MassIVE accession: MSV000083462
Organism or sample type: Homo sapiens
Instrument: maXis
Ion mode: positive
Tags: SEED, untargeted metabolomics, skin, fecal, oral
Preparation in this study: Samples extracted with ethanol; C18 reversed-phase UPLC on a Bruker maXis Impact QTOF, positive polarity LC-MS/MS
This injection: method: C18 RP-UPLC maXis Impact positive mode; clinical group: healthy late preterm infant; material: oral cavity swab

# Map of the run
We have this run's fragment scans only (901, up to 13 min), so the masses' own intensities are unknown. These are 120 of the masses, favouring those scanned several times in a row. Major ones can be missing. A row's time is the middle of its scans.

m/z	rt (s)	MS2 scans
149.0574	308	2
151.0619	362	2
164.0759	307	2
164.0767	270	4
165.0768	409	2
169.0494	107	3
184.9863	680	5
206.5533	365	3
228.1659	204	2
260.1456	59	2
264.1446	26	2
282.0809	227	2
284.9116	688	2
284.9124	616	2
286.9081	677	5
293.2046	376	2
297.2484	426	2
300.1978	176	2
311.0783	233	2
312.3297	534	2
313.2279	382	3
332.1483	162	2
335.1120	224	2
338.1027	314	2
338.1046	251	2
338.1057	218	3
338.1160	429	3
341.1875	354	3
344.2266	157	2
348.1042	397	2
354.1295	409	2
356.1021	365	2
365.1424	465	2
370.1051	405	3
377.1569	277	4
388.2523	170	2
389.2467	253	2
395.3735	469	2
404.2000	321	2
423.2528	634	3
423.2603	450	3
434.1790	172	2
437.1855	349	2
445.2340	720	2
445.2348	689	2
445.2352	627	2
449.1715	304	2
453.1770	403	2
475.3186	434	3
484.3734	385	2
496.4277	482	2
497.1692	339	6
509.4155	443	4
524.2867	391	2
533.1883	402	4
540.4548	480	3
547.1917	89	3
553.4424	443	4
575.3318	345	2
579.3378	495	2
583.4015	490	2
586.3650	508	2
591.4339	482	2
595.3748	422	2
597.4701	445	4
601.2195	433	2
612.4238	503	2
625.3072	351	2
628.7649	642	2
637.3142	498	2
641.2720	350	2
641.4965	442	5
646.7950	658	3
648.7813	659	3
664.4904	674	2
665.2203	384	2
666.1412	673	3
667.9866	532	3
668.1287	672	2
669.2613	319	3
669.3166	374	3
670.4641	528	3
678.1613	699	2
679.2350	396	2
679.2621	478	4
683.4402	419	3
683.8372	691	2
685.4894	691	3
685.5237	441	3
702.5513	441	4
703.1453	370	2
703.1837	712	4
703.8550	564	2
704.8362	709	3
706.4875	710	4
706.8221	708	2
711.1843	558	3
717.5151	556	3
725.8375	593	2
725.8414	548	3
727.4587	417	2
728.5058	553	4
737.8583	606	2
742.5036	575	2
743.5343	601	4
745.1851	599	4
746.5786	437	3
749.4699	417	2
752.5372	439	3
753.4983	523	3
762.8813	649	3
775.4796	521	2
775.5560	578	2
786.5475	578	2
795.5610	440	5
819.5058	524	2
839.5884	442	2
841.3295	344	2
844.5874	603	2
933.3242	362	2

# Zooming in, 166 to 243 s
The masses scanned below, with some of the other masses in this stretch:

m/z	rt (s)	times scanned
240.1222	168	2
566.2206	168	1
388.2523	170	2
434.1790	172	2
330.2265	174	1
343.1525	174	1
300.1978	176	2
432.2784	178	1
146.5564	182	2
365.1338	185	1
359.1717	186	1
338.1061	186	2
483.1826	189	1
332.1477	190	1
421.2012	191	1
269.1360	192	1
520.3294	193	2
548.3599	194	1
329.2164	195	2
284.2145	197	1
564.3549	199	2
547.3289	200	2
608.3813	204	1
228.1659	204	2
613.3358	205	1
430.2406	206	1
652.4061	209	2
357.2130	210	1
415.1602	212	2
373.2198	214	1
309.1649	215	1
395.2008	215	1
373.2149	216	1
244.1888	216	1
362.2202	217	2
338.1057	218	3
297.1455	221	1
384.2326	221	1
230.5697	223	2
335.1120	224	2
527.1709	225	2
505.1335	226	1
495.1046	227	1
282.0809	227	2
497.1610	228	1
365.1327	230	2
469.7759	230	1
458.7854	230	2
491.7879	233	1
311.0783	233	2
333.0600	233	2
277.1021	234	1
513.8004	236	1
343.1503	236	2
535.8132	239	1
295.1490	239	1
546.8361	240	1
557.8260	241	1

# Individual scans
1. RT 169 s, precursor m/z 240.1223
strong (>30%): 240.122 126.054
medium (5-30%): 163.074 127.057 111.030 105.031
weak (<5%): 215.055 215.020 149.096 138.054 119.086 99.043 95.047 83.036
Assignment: C12H18NO4+; most likely C12H17NO4 as [M+H]+. No structure assigned.
Fragment ions: 105.031 C7H5O+ | 126.054 C6H8NO2+ | 149.096 C10H13O+ (loss of C2H5NO3) | 163.074 C10H11O2+ (loss of C2H7NO2) | 240.122 precursor

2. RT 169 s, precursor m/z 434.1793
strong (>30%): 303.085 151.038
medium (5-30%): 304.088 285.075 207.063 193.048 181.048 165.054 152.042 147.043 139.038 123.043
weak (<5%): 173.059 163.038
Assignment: Tentative composition C22H28NO8+.
Fragment ions: 123.043 C7H7O2+ | 139.038 C7H7O3+ | 147.043 C9H7O2+ | 151.038 C8H7O3+ | 163.038 C9H7O3+ | 165.054 C9H9O3+ | 181.048 C9H9O4+ | 193.048 C10H9O4+ | 207.063 C11H11O4+ | 285.075 C16H13O5+ | 303.085 C16H15O6+

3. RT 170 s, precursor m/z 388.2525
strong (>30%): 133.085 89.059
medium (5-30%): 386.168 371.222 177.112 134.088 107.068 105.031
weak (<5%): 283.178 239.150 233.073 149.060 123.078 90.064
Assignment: Likely Octaethylene glycol, OCCOCCOCCOCCOCCOCCOCCOCCO (C16H34O9, [M+NH4]+). Class: Organooxygen compounds.
Structure candidates for C16H34O9 [M+NH4]+, most likely first: Octaethylene glycol, OCCOCCOCCOCCOCCOCCOCCOCCO: 0.87 | other: 0.13
Fragment ions: 89.059 C4H9O2+ from *CCOCCO | 105.031 C7H5O+ | 107.068 C4H11O3+ from *OCCOCCO | 133.085 C6H13O3+ from *CCOCCOCCO | 177.112 C8H17O4+ from *CCOCCOCCOCCO | 239.150 C10H23O6+ from *OCCOCCOCCOCCOCCO | 371.222 C16H35O9+ (loss of NH3)

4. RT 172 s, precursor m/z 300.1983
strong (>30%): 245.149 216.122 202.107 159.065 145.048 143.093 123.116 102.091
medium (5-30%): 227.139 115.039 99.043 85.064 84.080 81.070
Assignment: Low-mass fragments fit 84.080 C5H10N+. Commonly read as 84.080 (lysine or pipecolate immonium), though other structures fit.

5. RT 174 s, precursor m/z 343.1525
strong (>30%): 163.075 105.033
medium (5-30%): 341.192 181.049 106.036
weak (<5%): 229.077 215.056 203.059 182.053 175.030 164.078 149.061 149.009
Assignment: [M+H]+ of C20H22O5; best candidate, uncertain: Di(propylene glycol) dibenzoate, CC(COCC(C)OC(=O)c1ccccc1)OC(=O)c1ccccc1.
Structure candidates for C20H22O5 [M+H]+, most likely first: Di(propylene glycol) dibenzoate, CC(COCC(C)OC(=O)c1ccccc1)OC(=O)c1ccccc1: 0.59 | 2-(2-benzoyloxypropoxy)propyl benzoate, CC(COC(=O)c1ccccc1)OCC(C)OC(=O)c1ccccc1: 0.11 | 3-(3-benzoyloxypropoxy)propyl benzoate, O=C(OCCCOCCCOC(=O)c1ccccc1)c1ccccc1: 0.10 | 2-(1-benzoyloxypropan-2-yloxy)propyl benzoate, CC(COC(=O)c1ccccc1)OC(C)COC(=O)c1ccccc1: 0.09 | other: 0.11
Fragment ions: 105.033 C7H5O+ | 163.075 C10H11O2+ | 181.049 C9H9O4+

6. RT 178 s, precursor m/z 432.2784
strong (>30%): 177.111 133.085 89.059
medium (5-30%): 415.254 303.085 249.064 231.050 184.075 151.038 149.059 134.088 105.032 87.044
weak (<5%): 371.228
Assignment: Likely Nonaethylene glycol, OCCOCCOCCOCCOCCOCCOCCOCCOCCO (C18H38O10, [M+NH4]+). Class: Organooxygen compounds.
Structure candidates for C18H38O10 [M+NH4]+, most likely first: Nonaethylene glycol, OCCOCCOCCOCCOCCOCCOCCOCCOCCO: 0.84 | other: 0.16
Fragment ions: 87.044 C4H7O2+ | 89.059 C4H9O2+ from *CCOCCO | 105.032 C7H5O+ | 133.085 C6H13O3+ from *CCOCCOCCO | 149.059 C9H9O2+ | 151.038 C8H7O3+ | 177.111 C8H17O4+ from *CCOCCOCCOCCO | 371.228 C16H35O9+ from *OCCOCCOCCOCCOCCOCCOCCOCCO | 415.254 C18H39O10+ (loss of NH3)

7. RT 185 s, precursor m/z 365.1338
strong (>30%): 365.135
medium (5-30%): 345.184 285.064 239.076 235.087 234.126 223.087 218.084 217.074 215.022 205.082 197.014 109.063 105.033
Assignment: Tentative composition C20H22NaO5+. A better scan would help confirm this.

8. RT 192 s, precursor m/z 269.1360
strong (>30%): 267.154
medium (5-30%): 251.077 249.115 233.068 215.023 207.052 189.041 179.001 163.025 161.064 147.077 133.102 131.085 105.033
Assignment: Tentative composition C14H21O5+. A better scan would help confirm this. Much of the strong signal is not assigned to this ion.

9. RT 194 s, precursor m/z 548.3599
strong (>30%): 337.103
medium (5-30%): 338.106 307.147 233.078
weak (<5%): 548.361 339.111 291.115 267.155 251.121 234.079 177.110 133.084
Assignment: Tentative composition C24H54NO12+. A better scan would help confirm this. Much of the strong signal is not assigned to this ion.

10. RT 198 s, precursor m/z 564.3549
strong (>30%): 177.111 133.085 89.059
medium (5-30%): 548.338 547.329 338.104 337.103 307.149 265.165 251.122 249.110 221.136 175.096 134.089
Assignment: Tentative: dodecaethylene glycol (C24H50O13, [M+NH4]+), OCCOCCOCCOCCOCCOCCOCCOCCOCCOCCOCCOCCO, or a close isomer.
Fragment ions: 89.059 C4H9O2+ | 133.085 C6H13O3+ | 175.096 C8H15O4+ | 177.111 C8H17O4+ | 221.136 C10H21O5+ | 265.165 C12H25O6+ | 547.329 C24H51O13+ (loss of NH3)

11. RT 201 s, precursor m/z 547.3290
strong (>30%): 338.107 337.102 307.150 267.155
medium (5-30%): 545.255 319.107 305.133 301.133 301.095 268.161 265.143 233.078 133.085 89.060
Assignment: Comes out with scan 10, and together they fit one molecule, C24H50O13, as [M+NH4]+ there and [M+H]+ here. So this ion is probably C24H51O13+.

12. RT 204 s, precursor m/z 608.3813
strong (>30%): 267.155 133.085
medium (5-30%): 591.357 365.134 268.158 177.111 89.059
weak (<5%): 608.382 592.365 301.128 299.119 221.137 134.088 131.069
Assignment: Composition C26H58NO14+; not identified further. Much of the strong signal is not assigned to this ion.

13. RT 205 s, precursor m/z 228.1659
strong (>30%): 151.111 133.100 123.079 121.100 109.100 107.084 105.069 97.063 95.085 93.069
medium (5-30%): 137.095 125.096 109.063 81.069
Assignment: C13H23O3+; most likely C13H22O3 as [M+H]+. No structure assigned. What was isolated is the M+1 isotope of that ion.

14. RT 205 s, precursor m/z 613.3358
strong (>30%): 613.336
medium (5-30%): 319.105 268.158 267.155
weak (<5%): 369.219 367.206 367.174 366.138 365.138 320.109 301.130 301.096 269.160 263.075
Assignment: Likely HO-PEG13-OH, OCCOCCOCCOCCOCCOCCOCCOCCOCCOCCOCCOCCOCCO (C26H54O14, [M+Na]+). Another ion of the same compound would help confirm this.
Fragment ions: 301.130 C14H21O7+ | 319.105 C13H19O9+ | 365.138 C13H26NaO10+ | 613.336 precursor

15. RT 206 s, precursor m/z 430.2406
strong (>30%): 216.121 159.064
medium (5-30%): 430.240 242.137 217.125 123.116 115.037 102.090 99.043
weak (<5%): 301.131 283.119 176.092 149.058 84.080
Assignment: Likely COC(=O)CCC(=O)OCCN1C(C)(C)CC(OC(=O)CCC(=O)OC)CC1(C)C (C21H35NO8, [M+H]+). Class: Carboxylic acids and derivatives.
Structure candidates for C21H35NO8 [M+H]+, most likely first: COC(=O)CCC(=O)OCCN1C(C)(C)CC(OC(=O)CCC(=O)OC)CC1(C)C: 0.78 | other: 0.22
Fragment ions: 99.043 C5H7O2+ | 102.090 C5H12NO+ | 115.037 C5H7O3+ from *C(=O)CCC(=O)OC | 123.116 C9H15+ | 159.064 C7H11O4+ from *CCOC(=O)CCC(=O)OC | 216.121 C10H18NO4+ | 242.137 C12H20NO4+ | 301.131 C14H21O7+ | 430.240 precursor

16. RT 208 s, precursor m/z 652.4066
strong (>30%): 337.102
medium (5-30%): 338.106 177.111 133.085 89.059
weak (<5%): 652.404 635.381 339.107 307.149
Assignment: Tentative composition C28H62NO15+.

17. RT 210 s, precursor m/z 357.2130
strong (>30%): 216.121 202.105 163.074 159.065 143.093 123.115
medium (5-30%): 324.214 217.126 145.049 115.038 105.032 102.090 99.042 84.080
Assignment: Tentative composition C16H29N4O5+. The call may need more than this one scan.
Fragment ions: 84.080 C5H10N+ | 102.090 C5H12NO+ | 115.038 C5H7O3+ | 123.115 C9H15+ | 143.093 C5H11N4O+ | 163.074 C10H11O2+ | 216.121 C10H18NO4+

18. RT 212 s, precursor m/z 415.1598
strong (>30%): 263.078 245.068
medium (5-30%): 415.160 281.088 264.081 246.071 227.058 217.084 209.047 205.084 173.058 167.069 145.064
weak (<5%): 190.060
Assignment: Likely metal adduct ion.

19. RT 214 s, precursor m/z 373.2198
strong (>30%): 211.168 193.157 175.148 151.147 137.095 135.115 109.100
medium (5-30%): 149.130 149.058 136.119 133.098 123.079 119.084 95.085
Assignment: C19H33O7+; most likely C19H32O7 as [M+H]+. No structure assigned. Class: Fatty Acyls.
Structure candidates for C19H32O7 [M+H]+, most likely first: CC1=CC(=O)CC(C)(C)C1CCC(C)OC1OC(CO)C(O)C(O)C1O: 0.12 | other: 0.88
Fragment ions: 95.085 C7H11+ | 109.100 C8H13+ | 119.084 C9H11+ | 123.079 C8H11O+ | 135.115 C10H15+ | 137.095 C9H13O+ | 149.058 C9H9O2+ | 149.130 C11H17+ | 151.147 C11H19+ | 175.148 C13H19+ | 193.157 C13H21O+ | 211.168 C13H23O2+

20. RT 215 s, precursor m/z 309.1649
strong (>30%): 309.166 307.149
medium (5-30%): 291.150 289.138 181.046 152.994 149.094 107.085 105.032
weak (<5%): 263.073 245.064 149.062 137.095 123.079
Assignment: Tentative composition C17H23O5+. What was isolated is the M+2 isotope of that ion.

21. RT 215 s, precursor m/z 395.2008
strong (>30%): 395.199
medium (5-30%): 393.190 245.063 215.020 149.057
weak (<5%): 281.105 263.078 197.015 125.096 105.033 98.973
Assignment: Comes out with scan 19, and together they fit one molecule, C19H32O7, as [M+H]+ there and [M+Na]+ here. So this ion is probably C19H32NaO7+.

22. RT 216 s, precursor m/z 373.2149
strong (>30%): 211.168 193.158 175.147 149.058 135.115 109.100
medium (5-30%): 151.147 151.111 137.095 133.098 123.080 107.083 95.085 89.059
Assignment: Formula candidates: C18H33N2O4S+ 0.14; C21H29N2O4+ 0.09. Low-mass fragments fit 89.059 C4H9O2+. Commonly read as 89.059 (polyethylene glycol unit), though other structures fit.

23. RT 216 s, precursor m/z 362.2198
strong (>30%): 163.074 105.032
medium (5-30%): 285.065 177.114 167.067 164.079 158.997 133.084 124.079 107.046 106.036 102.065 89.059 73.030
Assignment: Low-mass fragments fit 89.059 C4H9O2+, 73.030 C3H5O2+. Commonly read as 89.059 (polyethylene glycol unit), though other structures fit.

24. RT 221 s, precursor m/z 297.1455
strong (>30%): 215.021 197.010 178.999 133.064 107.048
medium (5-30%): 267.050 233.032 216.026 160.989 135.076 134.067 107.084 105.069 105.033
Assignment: Tentative composition C19H21O3+. A better scan would help confirm this. Much of the strong signal is not assigned to this ion.

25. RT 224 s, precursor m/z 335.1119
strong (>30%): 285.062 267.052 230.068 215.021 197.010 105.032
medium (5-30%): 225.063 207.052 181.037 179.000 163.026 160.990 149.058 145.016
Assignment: Likely metal adduct ion.

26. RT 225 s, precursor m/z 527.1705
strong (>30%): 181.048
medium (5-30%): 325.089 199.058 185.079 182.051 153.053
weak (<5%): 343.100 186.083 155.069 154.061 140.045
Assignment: Tentatively COc1cc(C(=O)OCC2OC(Oc3cc(OC)c(OC)c(OC)c3)C(O)C(O)C2O)cc(OC)c1O or a related isomer (C24H30O13, [M+H]+). Class: Tannins.
Structure candidates for C24H30O13 [M+H]+, most likely first: COc1cc(C(=O)OCC2OC(Oc3cc(OC)c(OC)c(OC)c3)C(O)C(O)C2O)cc(OC)c1O: 0.12 | COc1cc(OC)c(OC2OC(COC(=O)c3cc(OC)c(O)c(OC)c3)C(O)C(O)C2O)c(OC)c1 (in silico): 0.04 | other: 0.84
Fragment ions: 153.053 C8H9O3+ | 155.069 C8H11O3+ | 181.048 C9H9O4+ | 185.079 C9H13O4+ | 199.058 C9H11O5+ | 325.089 C15H17O8+

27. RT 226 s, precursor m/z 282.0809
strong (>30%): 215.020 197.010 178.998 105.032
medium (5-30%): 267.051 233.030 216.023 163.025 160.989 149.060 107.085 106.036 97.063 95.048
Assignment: Likely metal adduct ion.

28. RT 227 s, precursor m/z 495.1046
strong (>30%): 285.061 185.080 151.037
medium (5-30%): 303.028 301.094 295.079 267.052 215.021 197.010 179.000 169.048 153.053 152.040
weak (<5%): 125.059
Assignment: Formula candidates: C21H23N2O10S+ 0.08.

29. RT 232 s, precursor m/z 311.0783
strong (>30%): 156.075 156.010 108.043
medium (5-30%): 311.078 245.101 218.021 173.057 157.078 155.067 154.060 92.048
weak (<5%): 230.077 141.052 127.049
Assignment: Neutral formula C12H14N4O4S ([M+H]+); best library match Sulfadimethoxine, SMILES COc1cc(NS(=O)(=O)c2ccc(N)cc2)nc(OC)n1. The spectrum does not separate it from Sulfadoxine (COc1ncnc(NS(=O)(=O)c2ccc(N)cc2)c1OC). Class: Benzenoids > Benzene and substituted derivatives.
Fragment ions: 92.048 C6H6N+ | 108.043 C6H6NO+ | 127.049 C5H7N2O2+ | 154.060 C6H8N3O2+ | 156.010 C6H6NO2S+ | 156.075 C6H10N3O2+ | 173.057 C6H9N2O4+ | 245.101 C12H13N4O2+ (loss of H2O2S) | 311.078 precursor

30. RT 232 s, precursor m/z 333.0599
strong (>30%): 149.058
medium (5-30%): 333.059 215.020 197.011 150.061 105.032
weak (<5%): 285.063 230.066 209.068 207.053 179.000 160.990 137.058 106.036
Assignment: Appears at about the same time as scan 29, and together they fit one molecule, C12H14N4O4S, as [M+H]+ there and [M+Na]+ here. [M+Na]+ of C12H14N4O4S; best candidate, uncertain: Sulfadimethoxine, COc1cc(NS(=O)(=O)c2ccc(N)cc2)nc(OC)n1. Another ion of the same compound would help confirm this.

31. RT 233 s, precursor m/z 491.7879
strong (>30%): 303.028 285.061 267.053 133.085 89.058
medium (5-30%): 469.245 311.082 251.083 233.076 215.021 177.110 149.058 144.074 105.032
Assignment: Low-mass fragments fit 89.058 C4H9O2+. Commonly read as 89.058 (polyethylene glycol unit), though other structures fit.

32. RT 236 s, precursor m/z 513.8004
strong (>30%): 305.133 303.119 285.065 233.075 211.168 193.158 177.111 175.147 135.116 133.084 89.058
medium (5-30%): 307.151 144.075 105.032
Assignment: Low-mass fragments fit 144.075 C5H10N3O2+, 89.058 C4H9O2+. Commonly read as 89.058 (polyethylene glycol unit), though other structures fit.

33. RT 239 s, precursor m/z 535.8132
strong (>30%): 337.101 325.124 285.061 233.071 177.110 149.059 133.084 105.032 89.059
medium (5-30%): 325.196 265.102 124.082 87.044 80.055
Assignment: Low-mass fragments fit 89.059 C4H9O2+, 87.044 C4H7O2+. Commonly read as 89.059 (polyethylene glycol unit), though other structures fit.

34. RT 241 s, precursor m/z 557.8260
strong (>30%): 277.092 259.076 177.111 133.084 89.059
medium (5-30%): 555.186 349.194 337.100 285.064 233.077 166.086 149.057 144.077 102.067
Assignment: Low-mass fragments fit 89.059 C4H9O2+. Commonly read as 89.059 (polyethylene glycol unit), though other structures fit.

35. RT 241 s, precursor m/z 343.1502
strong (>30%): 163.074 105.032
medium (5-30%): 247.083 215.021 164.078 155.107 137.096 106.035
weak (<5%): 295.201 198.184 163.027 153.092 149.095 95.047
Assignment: [M+H]+ of C20H22O5; probably Di(propylene glycol) dibenzoate, CC(COCC(C)OC(=O)c1ccccc1)OC(=O)c1ccccc1 or a near isomer. A better scan would help confirm this.
Structure candidates for C20H22O5 [M+H]+, most likely first: Di(propylene glycol) dibenzoate, CC(COCC(C)OC(=O)c1ccccc1)OC(=O)c1ccccc1: 0.40 | 2-(2-benzoyloxypropoxy)propyl benzoate, CC(COC(=O)c1ccccc1)OCC(C)OC(=O)c1ccccc1: 0.23 | 3-(3-benzoyloxypropoxy)propyl benzoate, O=C(OCCCOCCCOC(=O)c1ccccc1)c1ccccc1: 0.12 | 3-(2-benzoyloxypropoxy)propyl benzoate, CC(COCCCOC(=O)c1ccccc1)OC(=O)c1ccccc1: 0.03 | other: 0.22
Fragment ions: 105.032 C7H5O+ | 137.096 C9H13O+ | 155.107 C9H15O2+ | 163.074 C10H11O2+

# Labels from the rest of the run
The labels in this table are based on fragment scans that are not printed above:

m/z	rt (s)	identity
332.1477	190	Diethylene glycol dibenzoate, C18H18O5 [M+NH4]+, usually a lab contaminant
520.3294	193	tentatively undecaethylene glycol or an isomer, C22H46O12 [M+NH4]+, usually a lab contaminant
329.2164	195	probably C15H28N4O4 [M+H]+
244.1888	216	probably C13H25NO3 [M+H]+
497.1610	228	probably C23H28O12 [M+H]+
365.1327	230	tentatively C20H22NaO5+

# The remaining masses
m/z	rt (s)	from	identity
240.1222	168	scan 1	probably C12H17NO4 [M+H]+
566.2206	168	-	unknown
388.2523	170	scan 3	likely Octaethylene glycol, C16H34O9 [M+NH4]+, usually a lab contaminant
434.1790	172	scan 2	tentatively C22H28NO8+
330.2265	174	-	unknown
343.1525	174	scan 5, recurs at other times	tentatively Di(propylene glycol) dibenzoate, C20H22O5 [M+H]+, usually a lab contaminant (perhaps background, or a peak's tail)
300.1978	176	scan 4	unknown
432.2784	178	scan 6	likely Nonaethylene glycol, C18H38O10 [M+NH4]+, usually a lab contaminant
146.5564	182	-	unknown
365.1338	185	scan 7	tentatively C20H22NaO5+
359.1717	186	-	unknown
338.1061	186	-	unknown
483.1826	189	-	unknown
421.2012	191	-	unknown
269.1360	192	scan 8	tentatively C14H21O5+ (the spectrum may be mixed)
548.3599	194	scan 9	tentatively C24H54NO12+ (the spectrum may be mixed)
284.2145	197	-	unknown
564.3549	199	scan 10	tentatively dodecaethylene glycol or an isomer, C24H50O13 [M+NH4]+, usually a lab contaminant
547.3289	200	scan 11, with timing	probably [M+H]+ of the molecule that gives 564.3549 (tentatively dodecaethylene glycol or an isomer), usually a lab contaminant
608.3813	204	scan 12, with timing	probably [M+NH4]+ of the molecule that gives 613.3358 (likely HO-PEG13-OH), usually a lab contaminant
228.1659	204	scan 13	perhaps an isotope peak of C13H23O3+
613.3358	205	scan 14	likely HO-PEG13-OH, C26H54O14 [M+Na]+, usually a lab contaminant
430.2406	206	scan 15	likely COC(=O)CCC(=O)OCCN1C(C)(C)CC(OC(=O)CCC(=O)OC)CC1(C)C, C21H35NO8 [M+H]+, usually a lab contaminant
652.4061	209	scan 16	tentatively C28H62NO15+
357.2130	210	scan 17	tentatively C16H29N4O5+
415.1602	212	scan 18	probably a metal adduct ion
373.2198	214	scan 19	probably C19H32O7 [M+H]+
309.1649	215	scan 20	perhaps an isotope peak of C17H23O5+
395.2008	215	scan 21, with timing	probably [M+Na]+ of the molecule that gives 373.2198 (C19H32O7)
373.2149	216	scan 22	unknown
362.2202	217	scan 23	unknown
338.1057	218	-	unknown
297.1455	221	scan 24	tentatively C19H21O3+ (the spectrum may be mixed)
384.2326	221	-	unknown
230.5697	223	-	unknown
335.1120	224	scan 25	probably a metal adduct ion
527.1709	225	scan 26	tentatively COc1cc(C(=O)OCC2OC(Oc3cc(OC)c(OC)c(OC)c3)C(O)C(O)C2O)cc(OC)c1O or an isomer, C24H30O13 [M+H]+
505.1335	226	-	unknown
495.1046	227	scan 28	unknown
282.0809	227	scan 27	probably a metal adduct ion
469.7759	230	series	probably an ethoxylated polymer, in a series 44.026 Da apart in neutral mass
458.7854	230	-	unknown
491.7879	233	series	probably an ethoxylated polymer, in a series 44.026 Da apart in neutral mass
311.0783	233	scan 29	putatively Sulfadimethoxine or an isomer, C12H14N4O4S [M+H]+, often an added standard
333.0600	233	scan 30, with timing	probably [M+Na]+ of the molecule that gives 311.0783 (putatively Sulfadimethoxine or an isomer), often an added standard
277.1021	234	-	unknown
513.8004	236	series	probably an ethoxylated polymer, in a series 44.026 Da apart in neutral mass
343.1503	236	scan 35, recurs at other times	likely Di(propylene glycol) dibenzoate or an isomer, C20H22O5 [M+H]+, usually a lab contaminant (perhaps background, or a peak's tail)
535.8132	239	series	probably an ethoxylated polymer, in a series 44.026 Da apart in neutral mass
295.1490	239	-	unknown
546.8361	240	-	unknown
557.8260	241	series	probably an ethoxylated polymer, in a series 44.026 Da apart in neutral mass

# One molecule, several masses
- At 199 s, 2 masses probably come from one molecule, tentatively dodecaethylene glycol or an isomer (C24H50O13), usually a lab contaminant: 564.3549 [M+NH4]+ and 547.3289 [M+H]+.
- At 205 s, 2 masses probably come from one molecule, likely HO-PEG13-OH (C26H54O14), usually a lab contaminant: 613.3358 [M+Na]+ and 608.3813 [M+NH4]+.
- At 214 s, 2 masses probably come from one molecule, C19H32O7: 373.2198 [M+H]+ and 395.2008 [M+Na]+.
- At 233 s, 2 masses probably come from one molecule, putatively Sulfadimethoxine or an isomer (C12H14N4O4S), often an added standard: 311.0783 [M+H]+ and 333.0600 [M+Na]+.